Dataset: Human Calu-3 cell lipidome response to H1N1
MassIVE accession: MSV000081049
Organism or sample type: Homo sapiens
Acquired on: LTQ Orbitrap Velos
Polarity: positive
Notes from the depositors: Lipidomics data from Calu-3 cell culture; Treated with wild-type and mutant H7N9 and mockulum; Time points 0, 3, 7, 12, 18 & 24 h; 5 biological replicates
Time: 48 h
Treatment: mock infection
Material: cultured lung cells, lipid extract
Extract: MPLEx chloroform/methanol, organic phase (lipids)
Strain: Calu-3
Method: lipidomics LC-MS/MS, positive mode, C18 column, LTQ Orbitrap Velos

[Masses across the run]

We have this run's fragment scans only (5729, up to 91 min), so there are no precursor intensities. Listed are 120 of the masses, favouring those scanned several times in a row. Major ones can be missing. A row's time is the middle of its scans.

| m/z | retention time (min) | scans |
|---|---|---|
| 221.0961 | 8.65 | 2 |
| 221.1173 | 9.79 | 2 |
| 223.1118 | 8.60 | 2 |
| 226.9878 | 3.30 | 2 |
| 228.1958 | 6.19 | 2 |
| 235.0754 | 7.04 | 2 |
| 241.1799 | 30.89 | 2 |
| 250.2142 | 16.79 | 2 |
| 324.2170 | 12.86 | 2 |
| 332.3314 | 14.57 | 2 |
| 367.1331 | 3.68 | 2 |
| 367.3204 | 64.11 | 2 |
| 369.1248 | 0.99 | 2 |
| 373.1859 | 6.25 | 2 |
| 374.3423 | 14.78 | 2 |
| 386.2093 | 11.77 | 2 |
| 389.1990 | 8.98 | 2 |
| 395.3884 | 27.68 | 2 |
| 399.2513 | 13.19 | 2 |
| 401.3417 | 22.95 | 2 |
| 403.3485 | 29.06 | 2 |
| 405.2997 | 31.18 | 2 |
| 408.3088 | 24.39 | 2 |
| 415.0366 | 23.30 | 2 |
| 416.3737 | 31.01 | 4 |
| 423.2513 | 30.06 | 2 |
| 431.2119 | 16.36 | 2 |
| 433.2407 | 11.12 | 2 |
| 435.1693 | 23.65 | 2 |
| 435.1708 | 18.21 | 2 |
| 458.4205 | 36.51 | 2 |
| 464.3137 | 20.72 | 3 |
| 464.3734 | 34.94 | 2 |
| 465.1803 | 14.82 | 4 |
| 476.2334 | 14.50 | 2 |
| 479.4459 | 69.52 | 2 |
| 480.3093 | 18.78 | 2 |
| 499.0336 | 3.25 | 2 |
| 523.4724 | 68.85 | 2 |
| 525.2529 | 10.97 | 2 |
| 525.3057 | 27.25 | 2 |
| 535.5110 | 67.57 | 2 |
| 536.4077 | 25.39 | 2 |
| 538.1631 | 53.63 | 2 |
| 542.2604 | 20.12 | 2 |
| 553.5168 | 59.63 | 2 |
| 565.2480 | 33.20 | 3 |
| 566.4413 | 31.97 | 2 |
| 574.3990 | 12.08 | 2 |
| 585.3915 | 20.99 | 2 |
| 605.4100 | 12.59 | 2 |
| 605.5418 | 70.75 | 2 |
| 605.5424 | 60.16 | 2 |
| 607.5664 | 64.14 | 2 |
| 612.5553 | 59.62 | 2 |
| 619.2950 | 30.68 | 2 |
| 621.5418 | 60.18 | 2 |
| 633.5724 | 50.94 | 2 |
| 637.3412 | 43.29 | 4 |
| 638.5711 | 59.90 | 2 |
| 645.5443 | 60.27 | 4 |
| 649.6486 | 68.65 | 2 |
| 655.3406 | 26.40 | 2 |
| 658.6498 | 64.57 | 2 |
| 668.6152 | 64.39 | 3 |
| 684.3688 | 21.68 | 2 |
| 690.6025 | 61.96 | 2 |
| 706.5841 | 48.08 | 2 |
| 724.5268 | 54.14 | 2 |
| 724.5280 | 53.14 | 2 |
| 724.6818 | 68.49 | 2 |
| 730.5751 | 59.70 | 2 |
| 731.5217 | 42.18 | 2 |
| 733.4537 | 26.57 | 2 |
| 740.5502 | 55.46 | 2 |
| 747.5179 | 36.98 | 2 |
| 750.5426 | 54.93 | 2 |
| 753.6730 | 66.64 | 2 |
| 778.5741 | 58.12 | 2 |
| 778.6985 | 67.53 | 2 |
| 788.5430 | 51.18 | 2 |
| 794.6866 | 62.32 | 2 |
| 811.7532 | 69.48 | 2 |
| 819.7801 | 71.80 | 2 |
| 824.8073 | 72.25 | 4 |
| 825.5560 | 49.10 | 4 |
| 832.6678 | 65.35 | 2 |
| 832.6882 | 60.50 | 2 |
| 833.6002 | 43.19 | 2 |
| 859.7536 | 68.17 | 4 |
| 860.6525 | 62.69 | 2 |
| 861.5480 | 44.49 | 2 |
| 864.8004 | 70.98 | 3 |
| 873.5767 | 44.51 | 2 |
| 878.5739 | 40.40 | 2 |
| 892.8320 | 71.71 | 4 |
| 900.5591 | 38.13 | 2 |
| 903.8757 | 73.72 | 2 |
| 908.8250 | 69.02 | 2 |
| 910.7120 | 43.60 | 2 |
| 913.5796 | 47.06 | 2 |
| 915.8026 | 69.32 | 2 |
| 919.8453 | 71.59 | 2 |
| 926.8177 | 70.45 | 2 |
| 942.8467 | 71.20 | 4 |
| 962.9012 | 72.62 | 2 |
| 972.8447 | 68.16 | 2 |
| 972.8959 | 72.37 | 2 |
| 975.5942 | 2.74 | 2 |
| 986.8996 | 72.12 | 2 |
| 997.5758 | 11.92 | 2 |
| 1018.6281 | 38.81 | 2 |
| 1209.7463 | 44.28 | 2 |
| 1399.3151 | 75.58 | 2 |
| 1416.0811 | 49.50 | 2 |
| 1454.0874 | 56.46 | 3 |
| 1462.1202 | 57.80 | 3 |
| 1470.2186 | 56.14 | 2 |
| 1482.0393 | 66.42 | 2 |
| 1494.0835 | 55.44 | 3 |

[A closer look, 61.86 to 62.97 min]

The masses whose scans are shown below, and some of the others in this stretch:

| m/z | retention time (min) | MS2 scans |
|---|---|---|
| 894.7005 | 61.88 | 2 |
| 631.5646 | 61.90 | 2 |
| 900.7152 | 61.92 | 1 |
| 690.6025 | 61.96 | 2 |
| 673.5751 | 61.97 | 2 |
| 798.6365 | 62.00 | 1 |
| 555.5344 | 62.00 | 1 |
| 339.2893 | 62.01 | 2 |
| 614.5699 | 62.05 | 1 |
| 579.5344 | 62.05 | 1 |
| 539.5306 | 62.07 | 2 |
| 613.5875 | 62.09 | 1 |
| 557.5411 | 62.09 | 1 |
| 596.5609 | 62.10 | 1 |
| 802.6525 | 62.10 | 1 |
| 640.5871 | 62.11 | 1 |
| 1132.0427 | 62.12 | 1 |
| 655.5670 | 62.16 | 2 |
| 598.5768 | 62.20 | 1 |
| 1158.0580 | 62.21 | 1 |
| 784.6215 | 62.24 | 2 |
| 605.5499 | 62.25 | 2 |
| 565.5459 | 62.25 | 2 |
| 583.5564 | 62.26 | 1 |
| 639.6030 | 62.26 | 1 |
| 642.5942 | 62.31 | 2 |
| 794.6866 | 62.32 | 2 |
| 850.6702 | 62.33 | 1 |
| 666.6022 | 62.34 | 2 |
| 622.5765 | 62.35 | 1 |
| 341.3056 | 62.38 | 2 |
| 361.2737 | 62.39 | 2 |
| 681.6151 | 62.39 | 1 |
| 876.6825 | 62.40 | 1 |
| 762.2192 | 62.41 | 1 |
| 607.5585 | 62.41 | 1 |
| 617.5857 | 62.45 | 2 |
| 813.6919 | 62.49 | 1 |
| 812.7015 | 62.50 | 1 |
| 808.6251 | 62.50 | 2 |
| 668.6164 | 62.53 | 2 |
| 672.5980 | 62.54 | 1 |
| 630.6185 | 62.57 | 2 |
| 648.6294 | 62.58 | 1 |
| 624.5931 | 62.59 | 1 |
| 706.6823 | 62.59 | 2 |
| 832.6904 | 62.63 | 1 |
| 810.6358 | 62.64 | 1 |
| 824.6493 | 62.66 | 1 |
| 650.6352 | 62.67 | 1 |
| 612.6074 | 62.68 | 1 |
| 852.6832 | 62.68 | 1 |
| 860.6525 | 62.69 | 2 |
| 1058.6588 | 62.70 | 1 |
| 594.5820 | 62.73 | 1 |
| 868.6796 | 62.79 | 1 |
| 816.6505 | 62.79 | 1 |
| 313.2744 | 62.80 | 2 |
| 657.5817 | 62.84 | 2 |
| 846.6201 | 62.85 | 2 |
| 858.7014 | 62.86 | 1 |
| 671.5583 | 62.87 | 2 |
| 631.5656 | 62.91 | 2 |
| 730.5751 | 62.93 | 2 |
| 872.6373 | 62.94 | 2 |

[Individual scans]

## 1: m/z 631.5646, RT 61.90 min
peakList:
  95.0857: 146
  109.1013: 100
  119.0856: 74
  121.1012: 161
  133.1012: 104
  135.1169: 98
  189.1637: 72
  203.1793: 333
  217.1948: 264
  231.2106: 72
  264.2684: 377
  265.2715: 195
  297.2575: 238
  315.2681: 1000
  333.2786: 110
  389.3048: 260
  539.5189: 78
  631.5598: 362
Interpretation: Composition C41H75O4+; not identified further. Estimated probability 0.93.
Peak assignments:
  631.5598 C41H75O4+ (precursor)
  539.5189 C38H67O+ (loss of C3H8O3)
  389.3048 C25H41O3+
  333.2786 C22H37O2+
  315.2681 C22H35O+
  297.2575 C22H33+
  231.2106 C17H27+
  217.1948 C16H25+
  203.1793 C15H23+
  189.1637 C14H21+
  135.1169 C10H15+
  133.1012 C10H13+
  121.1012 C9H13+
  119.0856 C9H11+
  109.1013 C8H13+
  95.0857 C7H11+

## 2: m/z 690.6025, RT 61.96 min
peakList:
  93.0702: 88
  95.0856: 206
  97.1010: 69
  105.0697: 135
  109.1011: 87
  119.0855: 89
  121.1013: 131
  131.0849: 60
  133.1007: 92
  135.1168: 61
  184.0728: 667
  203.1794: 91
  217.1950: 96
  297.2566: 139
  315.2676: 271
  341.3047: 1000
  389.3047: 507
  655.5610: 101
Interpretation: Fragments are those of a diacylglycerol. Mass fits DG 18:0_22:4, C43H76O5, as [M+NH4]+.
Peak assignments:
  389.3047 C25H41O3+
  341.3047 C21H41O3+
  315.2676 C22H35O+
  297.2566 C22H33+
  217.1950 C16H25+
  203.1794 C15H23+
  135.1168 C10H15+
  133.1007 C10H13+
  131.0849 C10H11+
  121.1013 C9H13+
  119.0855 C9H11+
  109.1011 C8H13+
  105.0697 C8H9+
  97.1010 C7H13+
  95.0856 C7H11+
  93.0702 C7H9+

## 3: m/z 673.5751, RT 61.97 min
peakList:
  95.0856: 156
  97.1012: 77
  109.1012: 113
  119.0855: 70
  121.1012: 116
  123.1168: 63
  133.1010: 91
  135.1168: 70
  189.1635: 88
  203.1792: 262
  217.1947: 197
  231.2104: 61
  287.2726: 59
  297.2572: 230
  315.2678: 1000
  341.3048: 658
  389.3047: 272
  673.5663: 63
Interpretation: Appears at about the same time as scan 2, and the two masses fit one molecule, C43H76O5, as [M+NH4]+ there and [M+H]+ here. That would make the ion C43H77O5+.
Peak assignments:
  389.3047 C25H41O3+
  341.3048 C21H41O3+
  315.2678 C22H35O+
  297.2572 C22H33+
  287.2726 C21H35+
  231.2104 C17H27+
  217.1947 C16H25+
  203.1792 C15H23+
  189.1635 C14H21+
  135.1168 C10H15+
  133.1010 C10H13+
  123.1168 C9H15+
  121.1012 C9H13+
  119.0855 C9H11+
  109.1012 C8H13+
  97.1012 C7H13+
  95.0856 C7H11+

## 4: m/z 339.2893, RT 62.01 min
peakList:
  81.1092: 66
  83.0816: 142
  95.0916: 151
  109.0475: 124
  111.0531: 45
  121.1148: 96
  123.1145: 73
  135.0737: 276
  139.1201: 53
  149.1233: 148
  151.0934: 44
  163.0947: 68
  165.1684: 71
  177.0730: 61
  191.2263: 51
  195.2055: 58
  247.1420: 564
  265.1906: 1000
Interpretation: Composition C21H39O3+; not identified further. A better scan would help confirm this. Some main peaks are unassigned, so the spectrum may be mixed.

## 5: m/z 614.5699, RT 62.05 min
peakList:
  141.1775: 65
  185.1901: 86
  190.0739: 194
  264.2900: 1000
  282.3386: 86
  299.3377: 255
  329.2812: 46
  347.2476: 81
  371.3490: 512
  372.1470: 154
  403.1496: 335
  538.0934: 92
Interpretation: Ion formula probably C37H76NO5+. A better scan would help confirm this.

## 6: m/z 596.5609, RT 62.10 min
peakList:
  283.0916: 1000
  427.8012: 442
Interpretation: Ion formula probably C37H74NO4+. Another ion of the same compound would help confirm this.

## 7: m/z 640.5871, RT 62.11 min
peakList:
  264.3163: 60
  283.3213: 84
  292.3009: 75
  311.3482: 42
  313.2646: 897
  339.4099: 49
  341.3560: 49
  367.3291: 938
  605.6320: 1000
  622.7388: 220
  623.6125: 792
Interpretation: Ion formula probably C39H78NO5+. Some main peaks are unassigned, so the spectrum may be mixed.

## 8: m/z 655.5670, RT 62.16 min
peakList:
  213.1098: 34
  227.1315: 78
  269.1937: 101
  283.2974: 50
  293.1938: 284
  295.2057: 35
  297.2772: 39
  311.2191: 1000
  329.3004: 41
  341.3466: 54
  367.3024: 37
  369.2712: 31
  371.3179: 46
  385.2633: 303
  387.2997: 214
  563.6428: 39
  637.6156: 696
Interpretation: Composition C43H75O4+; not identified further. A better scan would help confirm this.

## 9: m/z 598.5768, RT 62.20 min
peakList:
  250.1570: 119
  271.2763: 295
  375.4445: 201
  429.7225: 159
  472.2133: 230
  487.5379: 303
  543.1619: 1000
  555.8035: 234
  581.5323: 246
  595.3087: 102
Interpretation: Ion formula probably C37H76NO4+. A better scan would help confirm this.

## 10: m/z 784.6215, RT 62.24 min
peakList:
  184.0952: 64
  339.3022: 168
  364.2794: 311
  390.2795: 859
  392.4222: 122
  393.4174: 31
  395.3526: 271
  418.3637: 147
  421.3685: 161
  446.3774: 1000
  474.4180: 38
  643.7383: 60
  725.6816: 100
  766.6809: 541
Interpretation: Probably PE O-40:3, C45H86NO7P, as [M+H]+. Estimated probability 0.72.
Peak assignments:
  446.3774 C25H53NO3P+
  421.3685 C27H49O3+
  395.3526 C25H47O3+
  390.2795 C27H36NO+

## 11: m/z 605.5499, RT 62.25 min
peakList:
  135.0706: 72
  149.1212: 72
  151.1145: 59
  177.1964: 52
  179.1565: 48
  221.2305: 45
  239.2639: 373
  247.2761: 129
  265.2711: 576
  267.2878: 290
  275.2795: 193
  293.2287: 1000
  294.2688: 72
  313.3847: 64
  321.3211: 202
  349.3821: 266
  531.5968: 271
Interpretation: Composition C39H73O4+; not identified further. A better scan would help confirm this.

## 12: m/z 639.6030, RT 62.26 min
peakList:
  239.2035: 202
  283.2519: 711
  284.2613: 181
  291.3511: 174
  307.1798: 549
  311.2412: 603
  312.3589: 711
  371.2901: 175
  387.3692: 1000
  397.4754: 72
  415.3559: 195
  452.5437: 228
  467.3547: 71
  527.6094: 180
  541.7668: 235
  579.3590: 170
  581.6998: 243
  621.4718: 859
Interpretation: Ion formula probably C39H79N2O4+. Another ion of the same compound would help confirm this.

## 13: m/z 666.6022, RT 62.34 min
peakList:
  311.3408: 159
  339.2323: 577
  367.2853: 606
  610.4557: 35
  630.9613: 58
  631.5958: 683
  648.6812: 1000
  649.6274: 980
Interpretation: Ion formula probably C41H80NO5+. A better scan would help confirm this. Some main peaks are unassigned, so the spectrum may be mixed.

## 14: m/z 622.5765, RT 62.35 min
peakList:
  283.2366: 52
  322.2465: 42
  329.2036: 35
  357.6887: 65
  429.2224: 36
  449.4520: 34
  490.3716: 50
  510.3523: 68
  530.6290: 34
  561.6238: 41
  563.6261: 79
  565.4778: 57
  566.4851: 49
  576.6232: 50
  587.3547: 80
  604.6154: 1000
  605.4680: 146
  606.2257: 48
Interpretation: Ion formula probably C39H76NO4+. Another ion of the same compound would help confirm this.

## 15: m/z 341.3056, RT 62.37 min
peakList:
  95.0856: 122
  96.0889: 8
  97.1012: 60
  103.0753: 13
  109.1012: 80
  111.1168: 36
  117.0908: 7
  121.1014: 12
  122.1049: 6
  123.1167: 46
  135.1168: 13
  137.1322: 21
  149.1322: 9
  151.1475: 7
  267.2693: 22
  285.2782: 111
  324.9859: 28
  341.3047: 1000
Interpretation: Probably MG 18:0, C21H42O4, as [M+H-H2O]+. Estimated probability 0.83.
Peak assignments:
  341.3047 C21H41O3+ (precursor)
  285.2782 C18H37O2+ (loss of C3H4O)
  267.2693 C18H35O+ (loss of C3H6O2)
  151.1475 C11H19+
  149.1322 C11H17+
  137.1322 C10H17+
  135.1168 C10H15+
  123.1167 C9H15+
  121.1014 C9H13+
  117.0908 C6H13O2+
  111.1168 C8H15+
  109.1012 C8H13+
  103.0753 C5H11O2+
  97.1012 C7H13+
  95.0856 C7H11+

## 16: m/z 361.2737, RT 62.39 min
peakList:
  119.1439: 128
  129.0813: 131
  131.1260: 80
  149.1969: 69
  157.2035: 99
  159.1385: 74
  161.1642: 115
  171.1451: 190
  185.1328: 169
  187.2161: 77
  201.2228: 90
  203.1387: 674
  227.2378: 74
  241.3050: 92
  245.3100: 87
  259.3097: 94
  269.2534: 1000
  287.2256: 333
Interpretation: Ion formula probably C23H37O3+. Some main peaks are unassigned, so the spectrum may be mixed.

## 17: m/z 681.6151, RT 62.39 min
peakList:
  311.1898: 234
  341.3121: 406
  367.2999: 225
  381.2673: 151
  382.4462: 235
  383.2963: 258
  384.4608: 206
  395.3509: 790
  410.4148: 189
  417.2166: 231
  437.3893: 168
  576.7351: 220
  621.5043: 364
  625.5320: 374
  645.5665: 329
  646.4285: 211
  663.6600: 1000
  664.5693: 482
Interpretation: Ion formula probably C41H81N2O5+. Another ion of the same compound would help confirm this.

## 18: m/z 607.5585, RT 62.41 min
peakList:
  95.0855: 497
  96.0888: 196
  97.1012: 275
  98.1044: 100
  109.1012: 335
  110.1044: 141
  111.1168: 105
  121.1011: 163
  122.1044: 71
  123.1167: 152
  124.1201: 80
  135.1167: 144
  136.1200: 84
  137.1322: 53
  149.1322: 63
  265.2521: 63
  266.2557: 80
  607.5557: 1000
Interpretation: Ion formula probably C39H73O4+.

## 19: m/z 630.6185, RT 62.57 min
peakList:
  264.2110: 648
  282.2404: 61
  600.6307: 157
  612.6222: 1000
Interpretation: Composition C42H80NO2+; not identified further. A better scan would help confirm this. Some main peaks are unassigned, so the spectrum may be mixed.

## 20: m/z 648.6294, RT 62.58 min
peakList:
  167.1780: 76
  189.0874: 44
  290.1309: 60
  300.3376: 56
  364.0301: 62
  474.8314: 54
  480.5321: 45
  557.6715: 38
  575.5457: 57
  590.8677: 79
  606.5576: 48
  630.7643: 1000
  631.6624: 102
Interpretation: Likely inorganic or metal-containing ion. Estimated probability 0.65.

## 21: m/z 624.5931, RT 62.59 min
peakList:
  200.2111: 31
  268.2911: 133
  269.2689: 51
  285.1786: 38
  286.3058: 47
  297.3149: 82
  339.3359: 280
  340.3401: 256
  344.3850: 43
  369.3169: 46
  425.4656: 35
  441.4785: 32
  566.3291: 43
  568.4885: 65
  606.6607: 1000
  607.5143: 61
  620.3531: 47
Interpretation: Ion formula probably C39H78NO4+. A better scan would help confirm this. Some main peaks are unassigned, so the spectrum may be mixed.

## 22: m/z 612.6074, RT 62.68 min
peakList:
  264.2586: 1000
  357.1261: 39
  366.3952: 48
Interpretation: Ion formula probably C42H78NO+. Another ion of the same compound would help confirm this. Some main peaks are unassigned, so the spectrum may be mixed.

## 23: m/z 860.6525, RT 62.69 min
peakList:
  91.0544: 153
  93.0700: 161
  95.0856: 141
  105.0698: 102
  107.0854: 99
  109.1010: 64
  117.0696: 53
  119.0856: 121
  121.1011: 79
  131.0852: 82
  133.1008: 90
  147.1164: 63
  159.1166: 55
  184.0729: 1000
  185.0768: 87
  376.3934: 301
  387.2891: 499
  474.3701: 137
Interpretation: Composition C51H91NO7P+; not identified further. Estimated probability 0.93. Class: Glycerophospholipids.
Peak assignments:
  474.3701 C26H53NO4P+
  387.2891 C25H39O3+
  376.3934 C26H50N+
  184.0729 C5H15NO4P+
  159.1166 C12H15+
  147.1164 C11H15+
  133.1008 C10H13+
  131.0852 C10H11+
  121.1011 C9H13+
  119.0856 C9H11+
  117.0696 C9H9+
  109.1010 C8H13+
  107.0854 C8H11+
  105.0698 C8H9+
  95.0856 C7H11+
  93.0700 C7H9+
  91.0544 C7H7+

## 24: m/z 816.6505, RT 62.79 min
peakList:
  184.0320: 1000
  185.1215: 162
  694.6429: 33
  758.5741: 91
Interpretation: Ion formula probably C46H91NO8P+. A better scan would help confirm this.

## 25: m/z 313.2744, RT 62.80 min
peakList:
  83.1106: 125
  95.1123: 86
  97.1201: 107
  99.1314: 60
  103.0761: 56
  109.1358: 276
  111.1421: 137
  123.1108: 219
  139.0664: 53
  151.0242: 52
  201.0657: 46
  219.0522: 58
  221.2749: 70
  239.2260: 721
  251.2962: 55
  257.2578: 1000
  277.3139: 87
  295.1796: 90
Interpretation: Composition C19H37O3+; not identified further. A better scan would help confirm this.

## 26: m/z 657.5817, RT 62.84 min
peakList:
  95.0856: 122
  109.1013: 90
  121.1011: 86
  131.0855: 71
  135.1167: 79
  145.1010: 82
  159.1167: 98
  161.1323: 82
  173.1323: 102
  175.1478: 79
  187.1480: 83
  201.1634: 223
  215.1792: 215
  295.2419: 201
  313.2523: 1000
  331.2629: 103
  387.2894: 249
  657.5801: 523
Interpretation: Composition C43H77O4+; not identified further. Estimated probability 1.00.
Peak assignments:
  657.5801 C43H77O4+ (precursor)
  387.2894 C25H39O3+
  331.2629 C22H35O2+
  313.2523 C22H33O+
  295.2419 C22H31+
  215.1792 C16H23+
  201.1634 C15H21+
  187.1480 C14H19+
  175.1478 C13H19+
  173.1323 C13H17+
  161.1323 C12H17+
  159.1167 C12H15+
  145.1010 C11H13+
  135.1167 C10H15+
  131.0855 C10H11+
  121.1011 C9H13+
  109.1013 C8H13+
  95.0856 C7H11+

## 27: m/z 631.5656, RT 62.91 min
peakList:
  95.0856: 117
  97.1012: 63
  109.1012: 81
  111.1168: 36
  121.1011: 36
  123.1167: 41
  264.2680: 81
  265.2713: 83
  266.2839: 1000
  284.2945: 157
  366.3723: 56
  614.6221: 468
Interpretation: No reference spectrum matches. No formula scored well. Small ions: 109.1012 C8H13+, 97.1012 C7H13+, 95.0856 C7H11+.

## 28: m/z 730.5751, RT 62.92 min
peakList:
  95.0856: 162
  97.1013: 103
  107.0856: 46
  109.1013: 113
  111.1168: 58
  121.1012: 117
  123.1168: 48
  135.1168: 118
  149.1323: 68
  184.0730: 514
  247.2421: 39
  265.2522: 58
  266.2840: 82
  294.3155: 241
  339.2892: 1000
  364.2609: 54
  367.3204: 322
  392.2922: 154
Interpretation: Composition C41H81NO7P+; not identified further. Estimated probability 1.00. Class: Glycerophospholipids.
Peak assignments:
  392.2922 C20H43NO4P+
  367.3204 C23H43O3+
  364.2609 C18H39NO4P+
  339.2892 C21H39O3+
  294.3155 C20H40N+
  266.2840 C18H36N+
  265.2522 C18H33O+
  184.0730 C5H15NO4P+
  149.1323 C11H17+
  135.1168 C10H15+
  123.1168 C9H15+
  121.1012 C9H13+
  111.1168 C8H15+
  109.1013 C8H13+
  107.0856 C8H11+
  97.1013 C7H13+
  95.0856 C7H11+

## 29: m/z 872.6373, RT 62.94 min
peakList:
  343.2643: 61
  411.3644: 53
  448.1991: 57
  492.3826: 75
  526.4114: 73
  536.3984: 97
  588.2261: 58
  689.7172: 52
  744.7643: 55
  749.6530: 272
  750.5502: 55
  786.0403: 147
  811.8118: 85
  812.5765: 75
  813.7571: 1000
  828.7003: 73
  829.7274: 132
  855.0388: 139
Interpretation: Ion formula probably C48H91NO10P+. A better scan would help confirm this.

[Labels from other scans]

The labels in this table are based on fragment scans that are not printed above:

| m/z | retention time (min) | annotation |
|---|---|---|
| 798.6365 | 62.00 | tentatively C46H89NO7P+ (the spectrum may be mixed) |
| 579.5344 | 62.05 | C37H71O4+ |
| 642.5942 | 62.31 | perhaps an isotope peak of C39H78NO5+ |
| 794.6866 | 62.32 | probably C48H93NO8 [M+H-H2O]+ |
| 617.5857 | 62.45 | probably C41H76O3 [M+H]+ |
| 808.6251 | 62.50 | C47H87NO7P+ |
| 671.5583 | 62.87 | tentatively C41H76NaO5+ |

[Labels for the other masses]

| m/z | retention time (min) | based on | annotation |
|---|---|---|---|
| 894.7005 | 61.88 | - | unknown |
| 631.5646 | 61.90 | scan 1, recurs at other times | C41H75O4+ (perhaps background, or a peak's tail) |
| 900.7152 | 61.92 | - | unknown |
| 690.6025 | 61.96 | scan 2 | DG 18:0_22:4, C43H76O5 [M+NH4]+ |
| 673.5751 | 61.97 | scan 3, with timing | probably [M+H]+ of the molecule that gives 690.6025 (DG 18:0_22:4) |
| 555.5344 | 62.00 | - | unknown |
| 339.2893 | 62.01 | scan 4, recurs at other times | probably C21H39O3+ (the spectrum may be mixed) (perhaps background, or a peak's tail) |
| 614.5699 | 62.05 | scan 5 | tentatively C37H76NO5+ |
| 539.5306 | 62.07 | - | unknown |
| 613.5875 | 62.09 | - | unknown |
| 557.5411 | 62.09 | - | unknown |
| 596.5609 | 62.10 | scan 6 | tentatively C37H74NO4+ |
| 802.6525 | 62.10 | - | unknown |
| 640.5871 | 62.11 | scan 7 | tentatively C39H78NO5+ (the spectrum may be mixed) |
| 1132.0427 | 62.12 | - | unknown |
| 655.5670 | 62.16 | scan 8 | probably C43H75O4+ |
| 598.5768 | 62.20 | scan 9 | tentatively C37H76NO4+ |
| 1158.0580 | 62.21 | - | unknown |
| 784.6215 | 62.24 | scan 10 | likely PE O-40:3, C45H86NO7P [M+H]+ |
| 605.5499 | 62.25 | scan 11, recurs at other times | probably C39H73O4+ (perhaps background, or a peak's tail) |
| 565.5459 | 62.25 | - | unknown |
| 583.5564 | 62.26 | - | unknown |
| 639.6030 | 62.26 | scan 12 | tentatively C39H79N2O4+ |
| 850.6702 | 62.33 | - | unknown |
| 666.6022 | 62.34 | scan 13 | tentatively C41H80NO5+ (the spectrum may be mixed) |
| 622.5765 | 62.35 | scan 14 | tentatively C39H76NO4+ |
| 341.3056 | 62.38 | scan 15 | likely MG 18:0, C21H42O4 [M+H-H2O]+ |
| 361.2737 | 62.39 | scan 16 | tentatively C23H37O3+ (the spectrum may be mixed) |
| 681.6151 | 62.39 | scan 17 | tentatively C41H81N2O5+ |
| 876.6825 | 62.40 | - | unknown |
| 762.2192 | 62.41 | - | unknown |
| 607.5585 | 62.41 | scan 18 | perhaps an isotope peak of C39H73O4+ |
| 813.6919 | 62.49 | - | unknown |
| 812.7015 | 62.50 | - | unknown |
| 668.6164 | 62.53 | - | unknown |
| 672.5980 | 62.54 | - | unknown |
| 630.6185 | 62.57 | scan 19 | probably C42H80NO2+ (the spectrum may be mixed) |
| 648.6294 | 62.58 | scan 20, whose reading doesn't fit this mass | unknown |
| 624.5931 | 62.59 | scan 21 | tentatively C39H78NO4+ (the spectrum may be mixed) |
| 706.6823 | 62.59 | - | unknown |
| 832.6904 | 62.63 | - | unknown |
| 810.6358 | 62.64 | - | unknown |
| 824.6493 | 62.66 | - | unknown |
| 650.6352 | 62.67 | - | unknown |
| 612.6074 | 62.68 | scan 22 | tentatively C42H78NO+ (the spectrum may be mixed) |
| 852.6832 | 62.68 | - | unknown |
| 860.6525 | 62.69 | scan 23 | C51H91NO7P+ |
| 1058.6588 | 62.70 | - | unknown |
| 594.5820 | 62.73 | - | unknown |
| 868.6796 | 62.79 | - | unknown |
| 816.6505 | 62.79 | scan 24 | tentatively C46H91NO8P+ |
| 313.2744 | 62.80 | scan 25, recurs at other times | probably C19H37O3+ (perhaps background, or a peak's tail) |
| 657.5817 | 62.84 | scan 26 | C43H77O4+ |
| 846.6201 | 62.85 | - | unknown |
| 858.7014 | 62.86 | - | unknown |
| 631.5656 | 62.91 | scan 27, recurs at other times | unknown (perhaps background, or a peak's tail) |
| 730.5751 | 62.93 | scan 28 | C41H81NO7P+ |
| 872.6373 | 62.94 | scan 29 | tentatively C48H91NO10P+ |

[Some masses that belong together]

- At 61.96 min, 2 masses probably come from one molecule, DG 18:0_22:4 (C43H76O5): 690.6025 [M+NH4]+ and 673.5751 [M+H]+.